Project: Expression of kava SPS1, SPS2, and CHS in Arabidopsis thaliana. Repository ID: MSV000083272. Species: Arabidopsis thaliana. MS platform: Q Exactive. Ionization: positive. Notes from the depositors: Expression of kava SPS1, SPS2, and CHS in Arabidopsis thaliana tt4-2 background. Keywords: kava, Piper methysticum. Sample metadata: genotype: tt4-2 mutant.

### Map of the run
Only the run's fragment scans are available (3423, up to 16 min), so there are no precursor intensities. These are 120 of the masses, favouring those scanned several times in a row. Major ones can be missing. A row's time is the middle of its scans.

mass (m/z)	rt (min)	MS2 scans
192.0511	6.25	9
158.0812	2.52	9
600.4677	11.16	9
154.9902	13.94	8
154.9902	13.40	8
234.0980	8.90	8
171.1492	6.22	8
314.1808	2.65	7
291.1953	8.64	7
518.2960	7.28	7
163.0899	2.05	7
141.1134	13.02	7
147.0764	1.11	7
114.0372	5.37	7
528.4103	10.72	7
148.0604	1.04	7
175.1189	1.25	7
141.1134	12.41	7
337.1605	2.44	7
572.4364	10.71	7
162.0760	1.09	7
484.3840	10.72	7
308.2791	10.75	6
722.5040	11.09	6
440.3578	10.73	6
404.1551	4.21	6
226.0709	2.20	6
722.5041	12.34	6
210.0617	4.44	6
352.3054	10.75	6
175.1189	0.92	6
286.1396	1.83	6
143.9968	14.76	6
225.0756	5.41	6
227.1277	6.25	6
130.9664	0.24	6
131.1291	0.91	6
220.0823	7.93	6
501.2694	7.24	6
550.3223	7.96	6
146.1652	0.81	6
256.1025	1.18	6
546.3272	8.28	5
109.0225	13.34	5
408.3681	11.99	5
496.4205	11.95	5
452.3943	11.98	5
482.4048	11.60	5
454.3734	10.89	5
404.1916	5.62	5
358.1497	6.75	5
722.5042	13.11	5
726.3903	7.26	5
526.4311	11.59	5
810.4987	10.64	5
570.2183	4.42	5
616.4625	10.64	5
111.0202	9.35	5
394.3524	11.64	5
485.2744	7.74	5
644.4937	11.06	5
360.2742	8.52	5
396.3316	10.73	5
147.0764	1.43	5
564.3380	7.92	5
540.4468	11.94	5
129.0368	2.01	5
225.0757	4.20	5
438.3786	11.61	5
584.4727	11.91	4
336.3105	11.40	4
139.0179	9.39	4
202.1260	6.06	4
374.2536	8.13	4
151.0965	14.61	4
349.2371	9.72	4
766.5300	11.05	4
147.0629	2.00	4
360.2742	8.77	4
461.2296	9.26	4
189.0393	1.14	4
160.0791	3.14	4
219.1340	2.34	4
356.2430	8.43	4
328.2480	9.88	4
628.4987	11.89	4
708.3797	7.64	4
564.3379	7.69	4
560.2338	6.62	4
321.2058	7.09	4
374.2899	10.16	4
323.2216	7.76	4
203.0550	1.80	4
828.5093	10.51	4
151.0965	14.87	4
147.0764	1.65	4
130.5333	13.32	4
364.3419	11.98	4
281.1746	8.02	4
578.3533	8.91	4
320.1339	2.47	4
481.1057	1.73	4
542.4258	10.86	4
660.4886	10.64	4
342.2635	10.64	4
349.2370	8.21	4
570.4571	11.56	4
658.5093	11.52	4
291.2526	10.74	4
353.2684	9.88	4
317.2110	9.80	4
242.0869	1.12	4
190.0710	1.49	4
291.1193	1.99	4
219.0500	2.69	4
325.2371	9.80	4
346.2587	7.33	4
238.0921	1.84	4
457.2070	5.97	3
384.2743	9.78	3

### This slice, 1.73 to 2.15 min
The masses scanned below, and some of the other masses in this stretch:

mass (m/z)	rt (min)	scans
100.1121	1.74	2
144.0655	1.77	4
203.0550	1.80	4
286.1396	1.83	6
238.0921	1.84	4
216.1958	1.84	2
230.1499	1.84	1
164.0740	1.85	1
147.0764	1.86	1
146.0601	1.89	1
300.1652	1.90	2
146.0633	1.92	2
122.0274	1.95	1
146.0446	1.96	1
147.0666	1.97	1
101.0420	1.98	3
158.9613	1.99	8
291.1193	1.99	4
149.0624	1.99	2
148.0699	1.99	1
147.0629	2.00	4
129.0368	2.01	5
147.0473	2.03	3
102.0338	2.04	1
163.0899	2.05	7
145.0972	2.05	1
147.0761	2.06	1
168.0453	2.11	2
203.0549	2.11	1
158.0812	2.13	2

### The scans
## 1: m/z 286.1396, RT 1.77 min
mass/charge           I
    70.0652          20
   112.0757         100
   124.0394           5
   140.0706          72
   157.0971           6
Likely formula C12H19N3O5 ([M+H]+, ion C12H20N3O5+). (p = 1.00). Class: Carboxylic acids and derivatives.
Chance of each structure for C12H19N3O5 [M+H]+: CC(=O)N1CCCC1C(=O)NC(CCC(N)=O)C(=O)O (in silico): 15% | not listed: 85%
Annotated peaks: 70.0652 = C4H8N+ | 112.0757 = C6H10NO+ | 124.0394 = C6H6NO2+ | 140.0706 = C7H10NO2+ | 157.0971 = C7H13N2O2+

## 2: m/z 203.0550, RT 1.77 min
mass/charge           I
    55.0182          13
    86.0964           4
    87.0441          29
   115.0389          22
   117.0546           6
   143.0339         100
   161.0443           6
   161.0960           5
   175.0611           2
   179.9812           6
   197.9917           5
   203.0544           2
Composition C8H11O6+; not identified further. (p = 1.00).
Annotated peaks: 55.0182 = C3H3O+ | 87.0441 = C4H7O2+ | 115.0389 = C5H7O3+ loss of C3H4O3 | 117.0546 = C5H9O3+ loss of C3H2O3 | 143.0339 = C6H7O4+ loss of C2H4O2 | 161.0443 = C6H9O5+ loss of C2H2O | 203.0544 = C8H11O6+ (precursor)

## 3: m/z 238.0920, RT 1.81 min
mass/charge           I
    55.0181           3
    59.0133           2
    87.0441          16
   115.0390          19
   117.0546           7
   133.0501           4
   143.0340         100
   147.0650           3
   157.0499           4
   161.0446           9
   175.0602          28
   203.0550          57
Likely formula C8H12O7 ([M+NH4]+, ion C8H16NO7+). (p = 0.99).
Chance of each structure for C8H12O7 [M+NH4]+: dimethyl (2R)-2-(formyloxymethyl)-2-hydroxybutanedioate, COC(=O)CC(O)(COC=O)C(=O)OC: 7% | dimethyl citrate, COC(=O)CC(O)(CC(=O)O)C(=O)OC: 6% | not listed: 87%
Annotated peaks: 87.0441 = C4H7O2+ | 115.0390 = C5H7O3+ | 117.0546 = C5H9O3+ | 143.0340 = C6H7O4+ | 157.0499 = C7H9O4+ | 161.0446 = C6H9O5+ loss of C2H7NO2 | 175.0602 = C7H11O5+ loss of CH5NO2 | 203.0550 = C8H11O6+ loss of H2O + NH3

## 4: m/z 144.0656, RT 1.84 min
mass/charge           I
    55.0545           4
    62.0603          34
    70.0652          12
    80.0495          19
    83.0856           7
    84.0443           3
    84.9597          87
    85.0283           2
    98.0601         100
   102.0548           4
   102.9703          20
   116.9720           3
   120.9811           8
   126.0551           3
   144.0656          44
Composition C6H10NO3+; not identified further. (p = 0.97). Class: Carboxylic acids and derivatives.
Annotated peaks: 55.0545 = C4H7+ loss of C2H3NO3 | 62.0603 = C2H8NO+ loss of C4H2O2 | 70.0652 = C4H8N+ loss of C2H2O3 | 80.0495 = C5H6N+ loss of CH2O2 + H2O | 98.0601 = C5H8NO+ loss of CH2O2 | 144.0656 = C6H10NO3+ (precursor)

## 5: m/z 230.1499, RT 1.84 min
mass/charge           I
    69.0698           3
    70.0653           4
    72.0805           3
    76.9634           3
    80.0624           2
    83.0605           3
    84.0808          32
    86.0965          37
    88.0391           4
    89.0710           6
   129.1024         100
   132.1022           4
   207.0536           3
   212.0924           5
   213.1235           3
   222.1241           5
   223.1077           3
Tentative composition C10H20N3O3+. (p = 0.65).
Annotated peaks: 84.0808 = C5H10N+ | 86.0965 = C5H12N+ | 89.0710 = C3H9N2O+ | 129.1024 = C6H13N2O+ | 132.1022 = C6H14NO2+ loss of C4H6N2O

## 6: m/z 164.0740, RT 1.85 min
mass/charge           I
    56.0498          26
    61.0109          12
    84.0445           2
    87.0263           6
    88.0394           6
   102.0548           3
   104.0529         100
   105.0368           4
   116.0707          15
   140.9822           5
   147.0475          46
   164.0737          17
Composition C6H14NO2S+; not identified further. (p = 1.00). Class: Carboxylic acids and derivatives.
Annotated peaks: 56.0498 = C3H6N+ | 61.0109 = C2H5S+ | 87.0263 = C4H7S+ loss of C2H7NO2 | 88.0394 = C3H6NO2+ loss of C3H8S | 104.0529 = C4H10NS+ loss of C2H4O2 | 105.0368 = C4H9OS+ loss of C2H5NO | 116.0707 = C5H10NO2+ loss of CH4S | 147.0475 = C6H11O2S+ loss of NH3 | 164.0737 = C6H14NO2S+ (precursor)

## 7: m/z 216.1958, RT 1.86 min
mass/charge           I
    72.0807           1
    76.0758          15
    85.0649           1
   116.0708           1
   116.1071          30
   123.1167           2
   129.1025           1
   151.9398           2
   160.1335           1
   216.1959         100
Composition C12H26NO2+; not identified further. (p = 1.00).
Annotated peaks: 76.0758 = C3H10NO+ | 116.1071 = C6H14NO+ | 123.1167 = C9H15+ | 216.1959 = C12H26NO2+ (precursor)

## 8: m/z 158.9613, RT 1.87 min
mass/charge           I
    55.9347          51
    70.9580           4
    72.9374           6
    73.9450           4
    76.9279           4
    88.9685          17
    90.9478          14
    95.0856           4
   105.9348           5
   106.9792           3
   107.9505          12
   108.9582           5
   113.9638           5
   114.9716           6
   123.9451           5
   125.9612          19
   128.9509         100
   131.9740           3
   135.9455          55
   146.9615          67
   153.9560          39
Likely salt cluster ion. (p = 0.80)

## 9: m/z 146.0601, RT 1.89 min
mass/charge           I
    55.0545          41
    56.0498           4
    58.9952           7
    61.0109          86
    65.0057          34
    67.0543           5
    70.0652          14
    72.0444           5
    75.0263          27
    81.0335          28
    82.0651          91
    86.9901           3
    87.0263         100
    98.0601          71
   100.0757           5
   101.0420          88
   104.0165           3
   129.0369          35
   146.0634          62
Fragments with one fitting formula: 82.0651 C5H8N+, 70.0652 C4H8N+, 67.0543 C5H7+. Formula: undetermined. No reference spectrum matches.

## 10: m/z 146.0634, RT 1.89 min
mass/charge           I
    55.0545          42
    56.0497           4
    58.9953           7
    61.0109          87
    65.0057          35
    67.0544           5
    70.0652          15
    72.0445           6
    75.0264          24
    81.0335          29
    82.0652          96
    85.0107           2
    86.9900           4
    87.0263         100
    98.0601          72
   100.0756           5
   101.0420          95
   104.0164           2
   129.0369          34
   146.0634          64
Composition C6H12NOS+; not identified further. (p = 1.00). Class: Sulfoxides.
Annotated peaks: 55.0545 = C4H7+ loss of C2H5NOS | 56.0497 = C3H6N+ loss of C3H6OS | 58.9953 = C2H3S+ loss of C4H9NO | 61.0109 = C2H5S+ loss of C4H7NO | 65.0057 = CH5OS+ loss of C5H7N | 67.0544 = C5H7+ loss of CH5NOS | 70.0652 = C4H8N+ loss of C2H4OS | 72.0445 = C3H6NO+ loss of C3H6S | 75.0264 = C3H7S+ loss of C3H5NO | 81.0335 = C5H5O+ | 82.0652 = C5H8N+ loss of CH4OS | 87.0263 = C4H7S+ loss of C2H5NO | 98.0601 = C5H8NO+ loss of CH4S | 100.0756 = C5H10NO+ loss of CH2S | 101.0420 = C5H9S+ loss of CH3NO | 129.0369 = C6H9OS+ loss of NH3 | 146.0634 = C6H12NOS+ (precursor)

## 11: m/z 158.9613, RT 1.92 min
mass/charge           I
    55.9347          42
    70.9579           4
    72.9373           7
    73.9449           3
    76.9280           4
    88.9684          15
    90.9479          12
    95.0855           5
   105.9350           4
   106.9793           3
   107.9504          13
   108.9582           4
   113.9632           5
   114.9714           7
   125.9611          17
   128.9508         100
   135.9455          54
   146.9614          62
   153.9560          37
Likely salt cluster ion. (p = 0.80)

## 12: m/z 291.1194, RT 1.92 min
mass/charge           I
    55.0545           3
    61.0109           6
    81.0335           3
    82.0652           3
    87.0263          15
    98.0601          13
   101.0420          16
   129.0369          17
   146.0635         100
Composition C12H23N2O2S2+; not identified further. (p = 0.97).
Annotated peaks: 61.0109 = C2H5S+ | 87.0263 = C4H7S+ | 98.0601 = C5H8NO+ | 101.0420 = C5H9S+ | 129.0369 = C6H9OS+ | 146.0635 = C6H12NOS+

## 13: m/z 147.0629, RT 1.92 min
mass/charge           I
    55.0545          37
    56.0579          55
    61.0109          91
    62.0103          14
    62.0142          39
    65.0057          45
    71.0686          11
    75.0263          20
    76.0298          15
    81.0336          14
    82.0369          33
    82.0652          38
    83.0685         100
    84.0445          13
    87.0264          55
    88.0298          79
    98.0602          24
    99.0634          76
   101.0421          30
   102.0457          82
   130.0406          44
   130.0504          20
Tentative composition C9H8NO+. What was isolated is the M+1 isotope of that ion.

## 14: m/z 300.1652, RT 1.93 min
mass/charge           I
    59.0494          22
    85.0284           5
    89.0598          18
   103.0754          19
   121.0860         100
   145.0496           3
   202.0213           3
Likely formula C11H22O8 ([M+NH4]+, ion C11H26NO8+). (p = 0.99).
Chance of each structure for C11H22O8 [M+NH4]+: COCCOCCOC1OC(CO)C(O)C(O)C1O (in silico): 18% | not listed: 82%
Annotated peaks: 59.0494 = C3H7O+ | 85.0284 = C4H5O2+ | 89.0598 = C4H9O2+ | 103.0754 = C5H11O2+ | 121.0860 = C5H13O3+

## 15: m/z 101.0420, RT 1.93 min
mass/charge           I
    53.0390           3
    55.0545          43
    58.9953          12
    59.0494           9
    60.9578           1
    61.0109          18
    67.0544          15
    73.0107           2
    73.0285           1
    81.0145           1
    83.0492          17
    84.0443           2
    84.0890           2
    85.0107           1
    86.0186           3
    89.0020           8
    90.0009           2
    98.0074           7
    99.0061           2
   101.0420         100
Composition C5H9S+; not identified further. May be an in-source fragment. (p = 0.99).
Annotated peaks: 53.0390 = C4H5+ loss of CH4S | 55.0545 = C4H7+ loss of CH2S | 58.9953 = C2H3S+ loss of C3H6 | 61.0109 = C2H5S+ loss of C3H4 | 67.0544 = C5H7+ loss of H2S | 73.0107 = C3H5S+ loss of C2H4 | 101.0420 = C5H9S+ (precursor)

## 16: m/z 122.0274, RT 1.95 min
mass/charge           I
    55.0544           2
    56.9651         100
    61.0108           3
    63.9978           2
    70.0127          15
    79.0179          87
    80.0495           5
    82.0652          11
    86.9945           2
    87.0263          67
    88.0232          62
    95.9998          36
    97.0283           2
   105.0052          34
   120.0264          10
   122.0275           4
Formula: undetermined. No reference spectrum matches.

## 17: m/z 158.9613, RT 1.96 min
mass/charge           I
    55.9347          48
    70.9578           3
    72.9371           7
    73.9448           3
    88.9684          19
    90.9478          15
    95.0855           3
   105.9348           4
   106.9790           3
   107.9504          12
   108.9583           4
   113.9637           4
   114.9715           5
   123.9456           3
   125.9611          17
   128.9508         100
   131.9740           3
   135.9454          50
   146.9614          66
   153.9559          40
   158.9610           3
Likely salt cluster ion. (p = 0.80)

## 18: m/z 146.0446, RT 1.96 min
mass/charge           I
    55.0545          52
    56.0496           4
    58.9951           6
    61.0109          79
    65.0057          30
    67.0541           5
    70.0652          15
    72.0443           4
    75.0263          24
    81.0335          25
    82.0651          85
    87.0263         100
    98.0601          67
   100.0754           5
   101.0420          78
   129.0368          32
Fragments with one fitting formula: 98.0601 C5H8NO+, 81.0335 C5H5O+, 70.0652 C4H8N+. Formula: undetermined. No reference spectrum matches.

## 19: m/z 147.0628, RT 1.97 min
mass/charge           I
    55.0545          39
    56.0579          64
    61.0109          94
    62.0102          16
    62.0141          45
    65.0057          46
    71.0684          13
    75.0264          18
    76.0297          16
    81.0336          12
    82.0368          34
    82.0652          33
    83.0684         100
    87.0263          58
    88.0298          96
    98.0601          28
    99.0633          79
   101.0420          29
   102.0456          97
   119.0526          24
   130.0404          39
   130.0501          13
Fragments with one fitting formula: 82.0652 C5H8N+. Formula: undetermined. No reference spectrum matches.

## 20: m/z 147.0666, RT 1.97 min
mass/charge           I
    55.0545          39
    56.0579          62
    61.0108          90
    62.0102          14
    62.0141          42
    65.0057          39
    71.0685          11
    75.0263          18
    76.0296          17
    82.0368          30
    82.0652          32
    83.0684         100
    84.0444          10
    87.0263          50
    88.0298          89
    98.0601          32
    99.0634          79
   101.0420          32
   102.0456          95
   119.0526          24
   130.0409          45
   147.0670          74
Composition C6H12NOS+; not identified further. What was isolated is the M+1 isotope of that ion.

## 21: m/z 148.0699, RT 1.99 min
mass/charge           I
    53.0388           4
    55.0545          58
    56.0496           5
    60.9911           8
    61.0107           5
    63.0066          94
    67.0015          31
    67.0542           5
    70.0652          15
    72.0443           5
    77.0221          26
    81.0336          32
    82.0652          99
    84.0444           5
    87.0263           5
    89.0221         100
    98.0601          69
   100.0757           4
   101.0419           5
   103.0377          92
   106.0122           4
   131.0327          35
Fragments with one fitting formula: 72.0443 C3H6NO+. Formula: undetermined. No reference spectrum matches.

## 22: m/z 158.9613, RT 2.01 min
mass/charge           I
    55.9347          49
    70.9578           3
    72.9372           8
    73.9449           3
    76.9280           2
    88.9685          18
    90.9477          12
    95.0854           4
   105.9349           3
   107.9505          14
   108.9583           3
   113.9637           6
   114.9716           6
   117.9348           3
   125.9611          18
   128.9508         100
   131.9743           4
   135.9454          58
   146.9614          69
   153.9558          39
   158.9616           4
Likely salt cluster ion. (p = 0.80)

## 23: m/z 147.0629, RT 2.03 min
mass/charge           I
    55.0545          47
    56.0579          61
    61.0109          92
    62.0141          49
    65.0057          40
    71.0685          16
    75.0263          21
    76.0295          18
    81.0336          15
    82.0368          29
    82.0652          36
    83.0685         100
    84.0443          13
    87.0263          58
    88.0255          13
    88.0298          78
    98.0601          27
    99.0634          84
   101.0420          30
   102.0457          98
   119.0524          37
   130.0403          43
Fragments with one fitting formula: 82.0652 C5H8N+. Formula: undetermined. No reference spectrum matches.

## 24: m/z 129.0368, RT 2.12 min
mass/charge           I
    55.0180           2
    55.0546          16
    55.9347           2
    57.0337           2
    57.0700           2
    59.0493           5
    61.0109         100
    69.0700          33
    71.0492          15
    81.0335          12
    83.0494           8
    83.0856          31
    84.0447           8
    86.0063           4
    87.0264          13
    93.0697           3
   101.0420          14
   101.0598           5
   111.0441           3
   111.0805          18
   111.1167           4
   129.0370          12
Composition C6H9OS+; not identified further. Another ion of the same compound would help confirm this. (p = 0.98).
Annotated peaks: 55.0546 = C4H7+ loss of C2H2OS | 59.0493 = C3H7O+ loss of C3H2S | 61.0109 = C2H5S+ loss of C4H4O | 69.0700 = C5H9+ loss of COS | 71.0492 = C4H7O+ loss of C2H2S | 81.0335 = C5H5O+ loss of CH4S | 83.0494 = C5H7O+ loss of CH2S | 87.0264 = C4H7S+ loss of C2H2O | 101.0420 = C5H9S+ loss of CO | 129.0370 = C6H9OS+ (precursor)

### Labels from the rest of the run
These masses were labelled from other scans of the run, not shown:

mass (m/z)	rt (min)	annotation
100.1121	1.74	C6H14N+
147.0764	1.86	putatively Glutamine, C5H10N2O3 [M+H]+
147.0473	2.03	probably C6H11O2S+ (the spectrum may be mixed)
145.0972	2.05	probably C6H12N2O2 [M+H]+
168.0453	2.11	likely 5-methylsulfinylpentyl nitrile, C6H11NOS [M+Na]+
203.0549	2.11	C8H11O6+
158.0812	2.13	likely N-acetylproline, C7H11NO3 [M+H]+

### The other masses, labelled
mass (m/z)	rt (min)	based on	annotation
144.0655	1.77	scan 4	C6H10NO3+
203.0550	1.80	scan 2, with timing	probably [M+H-H2O]+ of the molecule that gives 238.0921 (C8H12O7)
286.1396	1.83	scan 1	probably C12H19N3O5 [M+H]+
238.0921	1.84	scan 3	probably C8H12O7 [M+NH4]+
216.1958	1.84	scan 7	C12H26NO2+
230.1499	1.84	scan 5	tentatively C10H20N3O3+
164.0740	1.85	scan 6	C6H14NO2S+
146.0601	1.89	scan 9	unknown
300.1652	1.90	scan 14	probably C11H22O8 [M+NH4]+
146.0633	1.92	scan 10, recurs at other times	C6H12NOS+ (perhaps background, or a peak's tail)
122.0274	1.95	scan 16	unknown
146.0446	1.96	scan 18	unknown
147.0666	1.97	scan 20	perhaps an isotope peak of C6H12NOS+
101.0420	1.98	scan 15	C5H9S+
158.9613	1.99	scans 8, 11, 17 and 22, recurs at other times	probably a salt cluster ion (perhaps background, or a peak's tail)
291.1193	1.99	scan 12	C12H23N2O2S2+
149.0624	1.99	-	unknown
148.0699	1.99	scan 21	unknown
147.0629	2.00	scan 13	perhaps an isotope peak of C9H8NO+
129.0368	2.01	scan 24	probably C6H9OS+
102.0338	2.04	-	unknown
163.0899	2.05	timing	probably [M+NH4]+ of the molecule that gives 168.0453 (likely 5-methylsulfinylpentyl nitrile)
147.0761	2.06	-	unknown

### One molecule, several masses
- At 1.84 min, 2 masses probably come from one molecule, C8H12O7: 238.0921 [M+NH4]+ and 203.0550 [M+H-H2O]+.
- At 2.11 min, 2 masses probably come from one molecule, likely 5-methylsulfinylpentyl nitrile (C6H11NOS): 168.0453 [M+Na]+ and 163.0899 [M+NH4]+.